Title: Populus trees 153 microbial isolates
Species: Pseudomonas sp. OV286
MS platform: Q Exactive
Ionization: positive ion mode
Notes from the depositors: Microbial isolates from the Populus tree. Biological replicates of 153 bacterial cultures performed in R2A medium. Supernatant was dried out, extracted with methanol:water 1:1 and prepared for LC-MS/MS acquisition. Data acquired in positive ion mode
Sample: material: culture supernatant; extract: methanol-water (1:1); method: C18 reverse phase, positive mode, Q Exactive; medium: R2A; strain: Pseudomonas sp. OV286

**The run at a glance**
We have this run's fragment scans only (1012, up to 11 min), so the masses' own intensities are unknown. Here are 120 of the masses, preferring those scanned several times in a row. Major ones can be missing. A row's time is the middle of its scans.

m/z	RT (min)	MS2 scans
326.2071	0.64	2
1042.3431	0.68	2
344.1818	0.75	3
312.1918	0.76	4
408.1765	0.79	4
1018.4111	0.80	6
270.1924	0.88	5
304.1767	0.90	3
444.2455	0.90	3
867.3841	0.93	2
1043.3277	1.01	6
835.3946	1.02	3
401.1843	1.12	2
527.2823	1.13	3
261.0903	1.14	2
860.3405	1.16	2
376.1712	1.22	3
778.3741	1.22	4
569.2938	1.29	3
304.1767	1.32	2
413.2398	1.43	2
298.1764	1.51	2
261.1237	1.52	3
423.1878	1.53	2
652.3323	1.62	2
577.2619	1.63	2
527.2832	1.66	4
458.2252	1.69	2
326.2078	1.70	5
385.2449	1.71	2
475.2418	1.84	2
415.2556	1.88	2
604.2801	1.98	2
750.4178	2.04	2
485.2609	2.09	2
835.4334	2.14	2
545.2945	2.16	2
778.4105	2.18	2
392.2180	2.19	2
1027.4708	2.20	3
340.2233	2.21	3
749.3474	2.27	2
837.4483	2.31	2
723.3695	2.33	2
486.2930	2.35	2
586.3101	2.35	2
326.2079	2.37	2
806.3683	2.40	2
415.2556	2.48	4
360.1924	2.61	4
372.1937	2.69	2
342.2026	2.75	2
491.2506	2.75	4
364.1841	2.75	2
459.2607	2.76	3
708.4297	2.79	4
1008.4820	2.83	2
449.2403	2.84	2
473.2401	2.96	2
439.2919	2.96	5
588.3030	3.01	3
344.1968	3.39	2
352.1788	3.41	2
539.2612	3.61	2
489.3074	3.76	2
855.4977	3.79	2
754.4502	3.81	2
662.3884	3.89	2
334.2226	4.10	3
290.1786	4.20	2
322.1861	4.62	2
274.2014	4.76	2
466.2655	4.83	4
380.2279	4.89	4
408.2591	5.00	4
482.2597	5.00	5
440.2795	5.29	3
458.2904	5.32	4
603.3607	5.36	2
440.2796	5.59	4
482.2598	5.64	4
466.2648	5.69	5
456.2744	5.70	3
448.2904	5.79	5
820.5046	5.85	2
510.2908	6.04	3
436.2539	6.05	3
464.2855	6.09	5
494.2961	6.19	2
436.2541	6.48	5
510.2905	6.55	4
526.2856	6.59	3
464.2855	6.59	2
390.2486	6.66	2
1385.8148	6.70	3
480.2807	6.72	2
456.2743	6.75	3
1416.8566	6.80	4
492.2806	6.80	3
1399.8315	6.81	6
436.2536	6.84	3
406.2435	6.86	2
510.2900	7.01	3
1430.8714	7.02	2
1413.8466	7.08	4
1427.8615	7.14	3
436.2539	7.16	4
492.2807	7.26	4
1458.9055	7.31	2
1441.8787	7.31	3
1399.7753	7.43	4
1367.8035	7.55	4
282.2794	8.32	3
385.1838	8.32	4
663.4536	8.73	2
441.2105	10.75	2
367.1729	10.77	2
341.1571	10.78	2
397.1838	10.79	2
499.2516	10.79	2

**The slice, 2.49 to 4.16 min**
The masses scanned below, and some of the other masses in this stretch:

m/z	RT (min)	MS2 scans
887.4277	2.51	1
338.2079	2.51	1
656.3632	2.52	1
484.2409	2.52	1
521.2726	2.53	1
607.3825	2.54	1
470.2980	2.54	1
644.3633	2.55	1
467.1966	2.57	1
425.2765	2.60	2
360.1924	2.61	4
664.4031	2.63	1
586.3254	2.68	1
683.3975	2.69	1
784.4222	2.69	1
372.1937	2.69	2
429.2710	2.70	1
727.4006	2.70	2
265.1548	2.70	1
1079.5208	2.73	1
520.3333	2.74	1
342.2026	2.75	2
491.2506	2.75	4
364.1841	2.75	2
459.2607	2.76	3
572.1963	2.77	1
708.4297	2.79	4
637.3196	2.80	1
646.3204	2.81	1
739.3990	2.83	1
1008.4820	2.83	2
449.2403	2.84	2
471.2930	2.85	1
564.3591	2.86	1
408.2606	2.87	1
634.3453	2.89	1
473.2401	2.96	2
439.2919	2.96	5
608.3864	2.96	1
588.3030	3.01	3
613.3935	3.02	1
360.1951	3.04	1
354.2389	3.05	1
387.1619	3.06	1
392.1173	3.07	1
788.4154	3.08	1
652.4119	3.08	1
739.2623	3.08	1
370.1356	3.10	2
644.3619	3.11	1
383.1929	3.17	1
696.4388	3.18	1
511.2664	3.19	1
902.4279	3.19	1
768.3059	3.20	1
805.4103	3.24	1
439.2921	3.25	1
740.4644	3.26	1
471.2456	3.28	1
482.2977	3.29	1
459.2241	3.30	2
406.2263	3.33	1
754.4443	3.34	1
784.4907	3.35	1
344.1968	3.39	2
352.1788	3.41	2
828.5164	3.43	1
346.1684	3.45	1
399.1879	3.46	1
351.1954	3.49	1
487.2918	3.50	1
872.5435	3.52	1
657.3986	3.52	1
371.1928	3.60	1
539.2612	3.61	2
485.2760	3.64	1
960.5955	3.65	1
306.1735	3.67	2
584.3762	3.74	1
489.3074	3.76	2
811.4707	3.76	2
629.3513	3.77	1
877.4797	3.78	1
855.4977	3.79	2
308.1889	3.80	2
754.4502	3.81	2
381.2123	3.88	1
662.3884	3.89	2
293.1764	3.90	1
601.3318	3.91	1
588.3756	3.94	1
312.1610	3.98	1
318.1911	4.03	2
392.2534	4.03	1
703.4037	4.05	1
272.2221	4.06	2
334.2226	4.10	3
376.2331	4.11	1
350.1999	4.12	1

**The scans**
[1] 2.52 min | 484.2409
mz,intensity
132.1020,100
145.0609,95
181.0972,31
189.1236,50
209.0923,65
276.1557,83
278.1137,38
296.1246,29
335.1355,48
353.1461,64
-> C21H34N5O8+; most likely C21H33N5O8 as [M+H]+. No structure assigned.
Peaks: 132.1020 C6H14NO2+; 145.0609 C5H9N2O3+; 181.0972 C9H13N2O2+; 189.1236 C8H17N2O3+; 209.0923 C10H13N2O3+; 276.1557 C11H22N3O5+; 278.1137 C13H16N3O4+; 296.1246 C13H18N3O5+; 335.1355 C15H19N4O5+; 353.1461 C15H21N4O6+

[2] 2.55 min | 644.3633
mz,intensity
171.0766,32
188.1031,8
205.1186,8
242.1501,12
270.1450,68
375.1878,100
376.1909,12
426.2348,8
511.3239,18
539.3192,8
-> C28H50N7O10+; most likely C28H49N7O10 as [M+H]+. No structure assigned.
Peaks: 171.0766 C7H11N2O3+; 188.1031 C7H14N3O3+; 205.1186 C8H17N2O4+; 242.1501 C11H20N3O3+; 270.1450 C12H20N3O4+; 375.1878 C15H27N4O7+; 539.3192 C25H43N6O7+

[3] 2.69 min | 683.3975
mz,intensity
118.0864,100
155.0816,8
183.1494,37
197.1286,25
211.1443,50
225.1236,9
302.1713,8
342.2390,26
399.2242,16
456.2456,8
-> Tentative composition C32H55N6O10+. Another ion of the same compound would help confirm this.
Peaks: 118.0864 C5H12NO2+; 155.0816 C7H11N2O2+; 183.1494 C10H19N2O+; 197.1286 C10H17N2O2+; 211.1443 C11H19N2O2+; 225.1236 C11H17N2O3+; 302.1713 C13H24N3O5+; 342.2390 C17H32N3O4+; 456.2456 C20H34N5O7+

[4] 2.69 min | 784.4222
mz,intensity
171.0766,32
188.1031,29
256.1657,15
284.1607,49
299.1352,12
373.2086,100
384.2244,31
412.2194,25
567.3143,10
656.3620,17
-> C34H58N9O12+; most likely C34H57N9O12 as [M+H]+. No structure assigned.
Peaks: 171.0766 C7H11N2O3+; 188.1031 C7H14N3O3+; 256.1657 C12H22N3O3+; 284.1607 C13H22N3O4+; 299.1352 C12H19N4O5+

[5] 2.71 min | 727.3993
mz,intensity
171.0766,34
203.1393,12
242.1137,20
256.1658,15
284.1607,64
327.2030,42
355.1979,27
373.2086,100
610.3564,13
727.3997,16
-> Tentative composition C32H55N8O11+.
Peaks: 171.0766 C7H11N2O3+; 203.1393 C9H19N2O3+; 242.1137 C10H16N3O4+; 256.1658 C12H22N3O3+; 284.1607 C13H22N3O4+; 610.3564 C28H48N7O8+; 727.3997 precursor

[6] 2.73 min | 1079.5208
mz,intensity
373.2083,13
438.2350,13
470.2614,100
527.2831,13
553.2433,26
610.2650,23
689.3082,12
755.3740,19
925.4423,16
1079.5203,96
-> Tentative composition C47H75N12O15S+.

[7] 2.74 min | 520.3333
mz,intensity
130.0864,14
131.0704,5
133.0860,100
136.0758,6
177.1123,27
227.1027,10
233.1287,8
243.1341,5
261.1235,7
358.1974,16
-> Likely undecaethylene glycol, OCCOCCOCCOCCOCCOCCOCCOCCOCCOCCOCCO or a close isomer (C22H46O12, [M+NH4]+). Class: Organooxygen compounds.
Chance of each structure for C22H46O12 [M+NH4]+: undecaethylene glycol, OCCOCCOCCOCCOCCOCCOCCOCCOCCOCCOCCO, p=0.39; none of these, p=0.61
Peaks: 131.0704 C6H11O3+; 133.0860 C6H13O3+; 177.1123 C8H17O4+

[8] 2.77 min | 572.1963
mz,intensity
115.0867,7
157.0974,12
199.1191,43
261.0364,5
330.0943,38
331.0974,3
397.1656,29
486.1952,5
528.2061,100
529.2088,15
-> C22H34N7O7S2+; most likely C22H33N7O7S2 as [M+H]+. No structure assigned. Class: Carboxylic acids and derivatives.
Peaks: 115.0867 C5H11N2O+; 157.0974 C7H13N2O2+; 199.1191 C8H15N4O2+; 397.1656 C16H25N6O4S+; 486.1952 C19H32N7O4S2+; 528.2061 C21H34N7O5S2+

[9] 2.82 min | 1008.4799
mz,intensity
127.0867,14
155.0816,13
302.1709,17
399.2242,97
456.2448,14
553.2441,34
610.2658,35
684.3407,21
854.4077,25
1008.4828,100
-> Tentative composition C46H70N7O18+. Another ion of the same compound would help confirm this.
Peaks: 127.0867 C6H11N2O+; 155.0816 C7H11N2O2+; 302.1709 C13H24N3O5+; 854.4077 C44H60N3O14+; 1008.4828 precursor

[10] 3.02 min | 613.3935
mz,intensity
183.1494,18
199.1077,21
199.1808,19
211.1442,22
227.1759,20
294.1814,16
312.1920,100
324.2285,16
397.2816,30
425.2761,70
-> No confident match or formula.

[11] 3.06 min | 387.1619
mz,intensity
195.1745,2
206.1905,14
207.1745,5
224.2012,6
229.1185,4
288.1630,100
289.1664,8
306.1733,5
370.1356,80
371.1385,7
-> Precursor loses NH3 to 370.1356. Candidate ion formulas, none certain: C14H31N2O6S2+, score 0.69; C16H28N4O3PS+, score 0.10. Assuming C14H31N2O6S2+: fragments: 370.1356 C14H28NO6S2+, 306.1733 C14H28NO4S+, 288.1630 C14H26NO3S+, 207.1745 C14H23O+, 206.1905 C14H24N+.

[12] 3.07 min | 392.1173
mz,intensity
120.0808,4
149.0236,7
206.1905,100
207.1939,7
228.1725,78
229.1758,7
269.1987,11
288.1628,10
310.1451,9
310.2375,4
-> Tentative composition C14H27NNaO6S2+.
Peaks: 149.0236 C8H5O3+; 206.1905 C14H24N+; 288.1628 C14H26NO3S+; 310.1451 C14H25NNaO3S+

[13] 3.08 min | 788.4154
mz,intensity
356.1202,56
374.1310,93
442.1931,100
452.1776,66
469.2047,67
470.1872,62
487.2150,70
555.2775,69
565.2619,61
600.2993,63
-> C33H58N9O13+; most likely C33H57N9O13 as [M+H]+. No structure assigned.
Peaks: 600.2993 C25H42N7O10+

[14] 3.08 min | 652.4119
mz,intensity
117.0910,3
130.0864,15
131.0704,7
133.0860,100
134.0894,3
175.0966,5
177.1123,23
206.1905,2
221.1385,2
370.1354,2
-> Tentative composition C28H62NO15+. Class: Organooxygen compounds.
Peaks: 131.0704 C6H11O3+; 133.0860 C6H13O3+; 175.0966 C8H15O4+; 177.1123 C8H17O4+

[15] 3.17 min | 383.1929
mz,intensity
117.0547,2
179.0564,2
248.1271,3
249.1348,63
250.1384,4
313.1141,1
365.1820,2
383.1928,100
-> Candidate ion formulas, none certain: C17H27N4O6+, score 0.59. The first would be C17H26N4O6 as [M+H]+.

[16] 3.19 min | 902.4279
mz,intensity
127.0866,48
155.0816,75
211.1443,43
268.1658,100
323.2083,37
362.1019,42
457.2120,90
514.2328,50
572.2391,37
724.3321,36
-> Fragments with one fitting formula: 155.0816 C7H11N2O2+, 127.0866 C6H11N2O+.

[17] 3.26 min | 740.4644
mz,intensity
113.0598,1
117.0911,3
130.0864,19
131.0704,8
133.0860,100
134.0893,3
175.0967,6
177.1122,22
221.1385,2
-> Likely HO-PEG16-OH, OCCOCCOCCOCCOCCOCCOCCOCCOCCOCCOCCOCCOCCOCCOCCOCCO or a close isomer (C32H66O17, [M+NH4]+). Class: Organooxygen compounds.
Chance of each structure for C32H66O17 [M+NH4]+: HO-PEG16-OH, OCCOCCOCCOCCOCCOCCOCCOCCOCCOCCOCCOCCOCCOCCOCCOCCO, p=0.48; CCOC(O)COCCOCCOCCOCCOCCOCCOCCOCCOCCOCCOCCOCCOCCOCCO, p=0.03; none of these, p=0.49
Peaks: 131.0704 C6H11O3+; 133.0860 C6H13O3+; 175.0967 C8H15O4+; 177.1122 C8H17O4+

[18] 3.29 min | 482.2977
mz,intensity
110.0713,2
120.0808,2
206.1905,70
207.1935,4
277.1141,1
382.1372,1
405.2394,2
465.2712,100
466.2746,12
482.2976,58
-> Precursor loses NH3 to 465.2712.

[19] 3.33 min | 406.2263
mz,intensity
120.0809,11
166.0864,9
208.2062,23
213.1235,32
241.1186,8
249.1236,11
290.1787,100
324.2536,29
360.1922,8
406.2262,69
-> Fragments with one fitting formula: 120.0809 C8H10N+.

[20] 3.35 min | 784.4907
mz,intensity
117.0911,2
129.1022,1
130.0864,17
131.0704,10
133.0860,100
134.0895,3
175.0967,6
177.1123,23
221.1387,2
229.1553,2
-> [M+NH4]+ of C34H70O18; best candidate, uncertain: HO-PEG17-OH, OCCOCCOCCOCCOCCOCCOCCOCCOCCOCCOCCOCCOCCOCCOCCOCCOCCO.
Chance of each structure for C34H70O18 [M+NH4]+: HO-PEG17-OH, OCCOCCOCCOCCOCCOCCOCCOCCOCCOCCOCCOCCOCCOCCOCCOCCOCCO, p=0.57; none of these, p=0.43
Peaks: 131.0704 C6H11O3+; 133.0860 C6H13O3+; 175.0967 C8H15O4+; 177.1123 C8H17O4+

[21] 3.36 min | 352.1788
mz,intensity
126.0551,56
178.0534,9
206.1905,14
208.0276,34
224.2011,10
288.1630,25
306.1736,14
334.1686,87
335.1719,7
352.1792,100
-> C15H30NO6S+; most likely C15H29NO6S as [M+H]+. No structure assigned.
Peaks: 126.0551 C6H8NO2+; 178.0534 C6H12NO3S+; 206.1905 C14H24N+; 208.0276 C6H10NO5S+; 224.2011 C14H26NO+; 288.1630 C14H26NO3S+; 306.1736 C14H28NO4S+; 334.1686 C15H28NO5S+; 352.1792 precursor

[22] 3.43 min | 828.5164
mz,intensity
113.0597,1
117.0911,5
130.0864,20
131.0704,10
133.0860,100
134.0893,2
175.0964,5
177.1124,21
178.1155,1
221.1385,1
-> C36H78NO19+; most likely C36H74O19 as [M+NH4]+. No structure assigned.
Peaks: 117.0911 C6H13O2+; 131.0704 C6H11O3+; 133.0860 C6H13O3+; 175.0964 C8H15O4+; 177.1124 C8H17O4+

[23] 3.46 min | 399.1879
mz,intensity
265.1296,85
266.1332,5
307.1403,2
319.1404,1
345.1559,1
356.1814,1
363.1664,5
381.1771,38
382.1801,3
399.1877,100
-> C17H27N4O7+; most likely C17H26N4O7 as [M+H]+. No structure assigned.
Peaks: 265.1296 C12H17N4O3+; 363.1664 C17H23N4O5+; 381.1771 C17H25N4O6+; 399.1877 precursor

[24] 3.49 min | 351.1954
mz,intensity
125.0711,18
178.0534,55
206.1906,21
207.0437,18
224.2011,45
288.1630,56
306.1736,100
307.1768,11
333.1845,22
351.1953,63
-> Tentative composition C15H31N2O5S+.
Peaks: 125.0711 C6H9N2O+; 178.0534 C6H12NO3S+; 206.1906 C14H24N+; 207.0437 C6H11N2O4S+; 224.2011 C14H26NO+; 288.1630 C14H26NO3S+; 306.1736 C14H28NO4S+; 333.1845 C15H29N2O4S+; 351.1953 precursor

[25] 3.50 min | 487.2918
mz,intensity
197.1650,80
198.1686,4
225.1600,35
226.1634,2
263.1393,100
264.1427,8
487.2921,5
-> Tentative composition C26H39N4O5+. Another ion of the same compound would help confirm this.
Peaks: 197.1650 C11H21N2O+; 225.1600 C12H21N2O2+; 263.1393 C14H19N2O3+; 487.2921 precursor

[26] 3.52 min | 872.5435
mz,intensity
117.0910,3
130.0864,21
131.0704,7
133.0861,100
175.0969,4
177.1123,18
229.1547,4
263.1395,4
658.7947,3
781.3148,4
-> Tentative composition C38H82NO20+. Class: Organooxygen compounds.
Peaks: 131.0704 C6H11O3+; 133.0861 C6H13O3+; 175.0969 C8H15O4+; 177.1123 C8H17O4+

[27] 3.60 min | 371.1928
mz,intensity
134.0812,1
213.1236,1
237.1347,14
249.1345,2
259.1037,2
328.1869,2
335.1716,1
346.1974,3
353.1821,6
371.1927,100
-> C16H27N4O6+; most likely C16H26N4O6 as [M+H]+. No structure assigned.
Peaks: 134.0812 C5H12NO3+; 213.1236 C10H17N2O3+; 237.1347 C11H17N4O2+; 249.1345 C12H17N4O2+; 259.1037 C9H15N4O5+; 328.1869 C15H26N3O5+; 335.1716 C16H23N4O4+; 353.1821 C16H25N4O5+; 371.1927 precursor

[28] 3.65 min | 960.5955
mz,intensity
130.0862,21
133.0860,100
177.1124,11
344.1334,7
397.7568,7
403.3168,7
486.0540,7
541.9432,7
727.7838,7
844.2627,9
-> Tentative composition C42H90NO22+. This scan alone may not settle the call.
Peaks: 133.0860 C6H13O3+; 177.1124 C8H17O4+; 344.1334 C15H22NO8+

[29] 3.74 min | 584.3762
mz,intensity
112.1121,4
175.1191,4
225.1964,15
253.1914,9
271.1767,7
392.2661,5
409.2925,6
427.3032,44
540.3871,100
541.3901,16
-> Precursor loses CO2 to 540.3871.

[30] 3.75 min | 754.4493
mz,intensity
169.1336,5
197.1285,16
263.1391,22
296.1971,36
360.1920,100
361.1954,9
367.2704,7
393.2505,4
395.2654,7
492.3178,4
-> C39H60N7O8+; most likely C39H59N7O8 as [M+H]+. No structure assigned. Class: Polypeptides.
Chance of each structure for C39H59N7O8 [M+H]+: CC(C)C(N)C(=O)N1CCCC1C(=O)NC(C(=O)NC(C(=O)N1CCCC1C(=O)N1CCCC1C(=O)NC(Cc1ccccc1)C(=O)O)C(C)C)C(C)C (in silico), p=0.12; none of these, p=0.88
Peaks: 169.1336 C9H17N2O+; 197.1285 C10H17N2O2+; 263.1391 C14H19N2O3+; 296.1971 C15H26N3O3+; 492.3178 C25H42N5O5+

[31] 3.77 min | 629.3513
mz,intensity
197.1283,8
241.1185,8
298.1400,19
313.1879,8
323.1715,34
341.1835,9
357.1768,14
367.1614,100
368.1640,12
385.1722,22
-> Tentative composition C28H49N6O10+.
Peaks: 197.1283 C10H17N2O2+; 241.1185 C11H17N2O4+; 298.1400 C13H20N3O5+; 313.1879 C14H25N4O4+; 385.1722 C16H25N4O7+

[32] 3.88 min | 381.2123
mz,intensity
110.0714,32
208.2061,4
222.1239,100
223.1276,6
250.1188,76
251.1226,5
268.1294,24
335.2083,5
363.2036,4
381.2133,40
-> C18H29N4O5+; most likely C18H28N4O5 as [M+H]+. No structure assigned. Class: Carboxylic acids and derivatives.
Peaks: 110.0714 C5H8N3+; 208.2061 C14H26N+; 222.1239 C11H16N3O2+; 250.1188 C12H16N3O3+; 268.1294 C12H18N3O4+; 335.2083 C17H27N4O3+; 363.2036 C18H27N4O4+; 381.2133 precursor

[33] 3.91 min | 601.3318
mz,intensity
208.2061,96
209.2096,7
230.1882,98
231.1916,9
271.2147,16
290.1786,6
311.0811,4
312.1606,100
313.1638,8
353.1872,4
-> Tentative composition C28H54N2NaO6S2+.
Peaks: 208.2061 C14H26N+; 230.1882 C14H25NNa+; 271.2147 C16H28N2Na+; 290.1786 C14H28NO3S+; 353.1872 C16H30N2NaO3S+

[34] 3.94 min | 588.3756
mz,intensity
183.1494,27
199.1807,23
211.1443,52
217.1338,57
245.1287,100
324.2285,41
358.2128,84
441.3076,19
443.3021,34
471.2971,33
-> C31H50N5O6+; most likely C31H49N5O6 as [M+H]+. No structure assigned. Class: Polypeptides.
Chance of each structure for C31H49N5O6 [M+H]+: CCC(C)C(NC(=O)C(NC(=O)C1CCCN1C(=O)C(N)Cc1ccccc1)C(C)CC)C(=O)NC(C(=O)O)C(C)C, p=0.15; CCC(C)C(NC(=O)C1CCCN1C(=O)C(N)Cc1ccccc1)C(=O)NC(CC(C)C)C(=O)NC(C(=O)O)C(C)C, p=0.04; none of these, p=0.81
Peaks: 183.1494 C10H19N2O+; 199.1807 C11H23N2O+; 211.1443 C11H19N2O2+; 217.1338 C13H17N2O+; 245.1287 C14H17N2O2+; 324.2285 C17H30N3O3+; 358.2128 C20H28N3O3+; 441.3076 C22H41N4O5+; 443.3021 C25H39N4O3+; 471.2971 C26H39N4O4+

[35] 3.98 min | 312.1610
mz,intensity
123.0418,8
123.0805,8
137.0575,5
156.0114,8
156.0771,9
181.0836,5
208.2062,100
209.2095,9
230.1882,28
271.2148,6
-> Fragments with one fitting formula: 123.0805 C8H11O+.

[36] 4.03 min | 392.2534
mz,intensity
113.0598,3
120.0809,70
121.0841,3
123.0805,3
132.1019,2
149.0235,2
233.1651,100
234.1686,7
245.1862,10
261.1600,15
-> [M+H]+ of C21H33N3O4; a weak lead is Phe-Leu-Leu, CC(C)CC(NC(=O)C(CC(C)C)NC(=O)C(N)Cc1ccccc1)C(=O)O or something close to it. Class: Polypeptides.
Chance of each structure for C21H33N3O4 [M+H]+: Phe-Leu-Leu, CC(C)CC(NC(=O)C(CC(C)C)NC(=O)C(N)Cc1ccccc1)C(=O)O, p=0.34; Phe-Leu-Ile, CCC(C)C(NC(=O)C(CC(C)C)NC(=O)C(N)Cc1ccccc1)C(=O)O, p=0.14; Phe-Ile-Leu, CCC(C)C(NC(=O)C(N)Cc1ccccc1)C(=O)NC(CC(C)C)C(=O)O, p=0.08; Phe-Ile-Ile, CCC(C)C(NC(=O)C(NC(=O)C(N)Cc1ccccc1)C(C)CC)C(=O)O, p=0.05; none of these, p=0.39
Peaks: 120.0809 C8H10N+; 233.1651 C14H21N2O+; 245.1862 C12H25N2O3+; 261.1600 C15H21N2O2+

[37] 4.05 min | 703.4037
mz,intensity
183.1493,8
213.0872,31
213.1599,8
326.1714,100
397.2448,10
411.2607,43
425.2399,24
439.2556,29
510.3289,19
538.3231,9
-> C35H55N6O9+; most likely C35H54N6O9 as [M+H]+. No structure assigned.
Peaks: 183.1493 C10H19N2O+; 213.0872 C9H13N2O4+; 213.1599 C11H21N2O2+; 326.1714 C15H24N3O5+; 425.2399 C20H33N4O6+; 439.2556 C21H35N4O6+; 510.3289 C25H44N5O6+; 538.3231 C26H44N5O7+

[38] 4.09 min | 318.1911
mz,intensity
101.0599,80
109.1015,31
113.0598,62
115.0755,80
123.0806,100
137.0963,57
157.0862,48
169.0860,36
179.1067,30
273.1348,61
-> C15H28NO6+; most likely C15H24O6 as [M+NH4]+. No structure assigned.
Peaks: 101.0599 C5H9O2+; 109.1015 C8H13+; 113.0598 C6H9O2+; 115.0755 C6H11O2+; 123.0806 C8H11O+; 137.0963 C9H13O+; 157.0862 C8H13O3+; 169.0860 C9H13O3+

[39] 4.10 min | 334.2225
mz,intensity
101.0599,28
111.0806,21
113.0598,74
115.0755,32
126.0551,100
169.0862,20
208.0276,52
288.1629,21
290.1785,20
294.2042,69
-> The ion is C16H32NO6+. This scan alone may not settle the call.
Peaks: 101.0599 C5H9O2+; 111.0806 C7H11O+; 113.0598 C6H9O2+; 115.0755 C6H11O2+; 169.0862 C9H13O3+

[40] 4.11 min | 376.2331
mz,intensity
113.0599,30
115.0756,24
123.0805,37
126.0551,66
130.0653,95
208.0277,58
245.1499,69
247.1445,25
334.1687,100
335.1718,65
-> Tentative composition C18H34NO7+. The call may need more than this one scan.
Peaks: 113.0599 C6H9O2+; 115.0756 C6H11O2+; 123.0805 C8H11O+

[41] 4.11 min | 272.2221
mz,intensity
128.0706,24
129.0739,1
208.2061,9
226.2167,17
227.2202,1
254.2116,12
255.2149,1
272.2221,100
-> C15H30NO3+; most likely C15H29NO3 as [M+H]+. No structure assigned. Class: Carboxylic acids and derivatives.
Peaks: 128.0706 C6H10NO2+; 208.2061 C14H26N+; 226.2167 C14H28NO+; 254.2116 C15H28NO2+; 272.2221 precursor

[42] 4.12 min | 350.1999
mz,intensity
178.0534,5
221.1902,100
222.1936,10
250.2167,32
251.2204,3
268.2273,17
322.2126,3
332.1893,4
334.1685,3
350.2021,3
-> Candidate ion formulas, none certain: C16H32NO5S+, score 0.54. The first would be C16H31NO5S as [M+H]+. Assuming C16H32NO5S+: peaks explained: 268.2273 C16H30NO2+, 250.2167 C16H28NO+, 221.1902 C15H25O+, 178.0534 C6H12NO3S+.

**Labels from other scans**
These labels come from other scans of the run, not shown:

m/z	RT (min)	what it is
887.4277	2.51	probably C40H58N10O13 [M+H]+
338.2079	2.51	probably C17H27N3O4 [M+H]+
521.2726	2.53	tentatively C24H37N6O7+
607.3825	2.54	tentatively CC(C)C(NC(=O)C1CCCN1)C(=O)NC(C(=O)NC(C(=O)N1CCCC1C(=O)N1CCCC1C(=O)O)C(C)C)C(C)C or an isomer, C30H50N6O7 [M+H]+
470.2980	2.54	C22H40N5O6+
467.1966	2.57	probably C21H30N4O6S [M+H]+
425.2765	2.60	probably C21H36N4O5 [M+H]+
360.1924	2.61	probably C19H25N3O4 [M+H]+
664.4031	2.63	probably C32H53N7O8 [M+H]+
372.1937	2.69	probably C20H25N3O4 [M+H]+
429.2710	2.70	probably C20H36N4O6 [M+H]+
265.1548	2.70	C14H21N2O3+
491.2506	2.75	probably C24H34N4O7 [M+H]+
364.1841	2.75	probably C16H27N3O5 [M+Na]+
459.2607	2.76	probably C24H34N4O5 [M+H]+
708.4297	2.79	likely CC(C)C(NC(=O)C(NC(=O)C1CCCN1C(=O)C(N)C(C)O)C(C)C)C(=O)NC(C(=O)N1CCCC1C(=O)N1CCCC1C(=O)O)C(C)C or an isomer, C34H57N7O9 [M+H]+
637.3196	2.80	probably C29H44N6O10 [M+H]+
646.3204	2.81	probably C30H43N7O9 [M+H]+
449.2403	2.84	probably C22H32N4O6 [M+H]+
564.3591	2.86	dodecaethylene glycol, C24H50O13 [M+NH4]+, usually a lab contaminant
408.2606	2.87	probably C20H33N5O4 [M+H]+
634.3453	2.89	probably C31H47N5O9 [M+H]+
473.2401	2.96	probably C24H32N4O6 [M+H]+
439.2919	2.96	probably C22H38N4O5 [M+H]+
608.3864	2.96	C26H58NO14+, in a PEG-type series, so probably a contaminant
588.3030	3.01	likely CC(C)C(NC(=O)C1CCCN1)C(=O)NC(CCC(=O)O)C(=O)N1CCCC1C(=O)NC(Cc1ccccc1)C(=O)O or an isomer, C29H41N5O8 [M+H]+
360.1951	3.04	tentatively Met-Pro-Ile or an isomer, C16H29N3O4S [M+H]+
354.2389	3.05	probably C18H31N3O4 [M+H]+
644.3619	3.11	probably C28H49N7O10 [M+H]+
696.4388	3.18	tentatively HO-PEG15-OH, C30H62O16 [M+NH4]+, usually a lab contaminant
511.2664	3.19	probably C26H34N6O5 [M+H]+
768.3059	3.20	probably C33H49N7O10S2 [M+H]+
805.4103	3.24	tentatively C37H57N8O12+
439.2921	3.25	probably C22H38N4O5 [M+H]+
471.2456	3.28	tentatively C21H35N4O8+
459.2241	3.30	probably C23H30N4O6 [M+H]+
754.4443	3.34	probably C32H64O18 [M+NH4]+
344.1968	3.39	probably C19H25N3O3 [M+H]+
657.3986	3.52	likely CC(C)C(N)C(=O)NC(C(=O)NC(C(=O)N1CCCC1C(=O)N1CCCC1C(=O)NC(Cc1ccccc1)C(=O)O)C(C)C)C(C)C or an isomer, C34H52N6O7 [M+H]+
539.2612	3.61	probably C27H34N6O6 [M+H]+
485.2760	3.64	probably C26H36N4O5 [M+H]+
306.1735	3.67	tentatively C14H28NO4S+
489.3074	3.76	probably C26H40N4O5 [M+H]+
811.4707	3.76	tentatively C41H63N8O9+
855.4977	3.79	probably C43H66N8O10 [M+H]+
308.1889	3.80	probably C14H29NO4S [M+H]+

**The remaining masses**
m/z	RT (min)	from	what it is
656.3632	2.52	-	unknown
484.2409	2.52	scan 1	probably C21H33N5O8 [M+H]+
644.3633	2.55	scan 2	probably C28H49N7O10 [M+H]+
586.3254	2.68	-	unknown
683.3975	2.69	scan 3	tentatively C32H55N6O10+
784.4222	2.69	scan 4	probably C34H57N9O12 [M+H]+
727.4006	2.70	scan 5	tentatively C32H55N8O11+
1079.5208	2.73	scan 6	tentatively C47H75N12O15S+
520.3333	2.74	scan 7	likely undecaethylene glycol or an isomer, C22H46O12 [M+NH4]+, usually a lab contaminant
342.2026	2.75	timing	probably [M+H]+ of the molecule that gives 364.1841 (C16H27N3O5)
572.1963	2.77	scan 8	probably C22H33N7O7S2 [M+H]+
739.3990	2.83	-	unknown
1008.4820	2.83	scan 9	tentatively C46H70N7O18+
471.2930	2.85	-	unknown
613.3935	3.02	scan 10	unknown
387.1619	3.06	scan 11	unknown
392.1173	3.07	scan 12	tentatively C14H27NNaO6S2+
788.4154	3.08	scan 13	probably C33H57N9O13 [M+H]+
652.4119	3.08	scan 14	tentatively C28H62NO15+, in a PEG-type series, so probably a contaminant
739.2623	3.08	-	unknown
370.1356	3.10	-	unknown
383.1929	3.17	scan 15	unknown
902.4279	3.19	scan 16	unknown
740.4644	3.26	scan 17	likely HO-PEG16-OH or an isomer, C32H66O17 [M+NH4]+, usually a lab contaminant
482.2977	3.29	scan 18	unknown
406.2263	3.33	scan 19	unknown
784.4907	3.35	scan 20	tentatively HO-PEG17-OH, C34H70O18 [M+NH4]+, usually a lab contaminant
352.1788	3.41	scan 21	probably C15H29NO6S [M+H]+
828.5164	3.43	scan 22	probably C36H74O19 [M+NH4]+, in a PEG-type series, so probably a contaminant
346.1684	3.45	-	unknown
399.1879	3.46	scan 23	probably C17H26N4O7 [M+H]+
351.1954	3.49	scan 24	tentatively C15H31N2O5S+
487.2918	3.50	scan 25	tentatively C26H39N4O5+
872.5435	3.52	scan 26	tentatively C38H82NO20+, in a PEG-type series, so probably a contaminant
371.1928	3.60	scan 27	probably C16H26N4O6 [M+H]+
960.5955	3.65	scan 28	tentatively C42H90NO22+
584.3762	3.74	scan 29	unknown
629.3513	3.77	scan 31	tentatively C28H49N6O10+
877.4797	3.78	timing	probably [M+Na]+ of the molecule that gives 855.4977 (C43H66N8O10)
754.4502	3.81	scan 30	probably C39H59N7O8 [M+H]+
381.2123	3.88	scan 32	probably C18H28N4O5 [M+H]+
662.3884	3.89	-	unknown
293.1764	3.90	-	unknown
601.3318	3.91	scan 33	tentatively C28H54N2NaO6S2+
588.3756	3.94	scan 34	probably C31H49N5O6 [M+H]+
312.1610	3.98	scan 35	unknown
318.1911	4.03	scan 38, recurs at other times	probably C15H24O6 [M+NH4]+ (perhaps background, or a peak's tail)
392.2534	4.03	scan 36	tentatively Phe-Leu-Leu or an isomer, C21H33N3O4 [M+H]+
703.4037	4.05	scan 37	probably C35H54N6O9 [M+H]+
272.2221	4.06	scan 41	probably C15H29NO3 [M+H]+
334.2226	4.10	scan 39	probably C16H32NO6+
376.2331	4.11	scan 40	tentatively C18H34NO7+
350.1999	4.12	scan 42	unknown

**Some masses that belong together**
- At 2.75 min, 2 masses probably come from one molecule, C16H27N3O5: 364.1841 [M+Na]+ and 342.2026 [M+H]+.
- At 3.79 min, 2 masses probably come from one molecule, C43H66N8O10: 855.4977 [M+H]+ and 877.4797 [M+Na]+.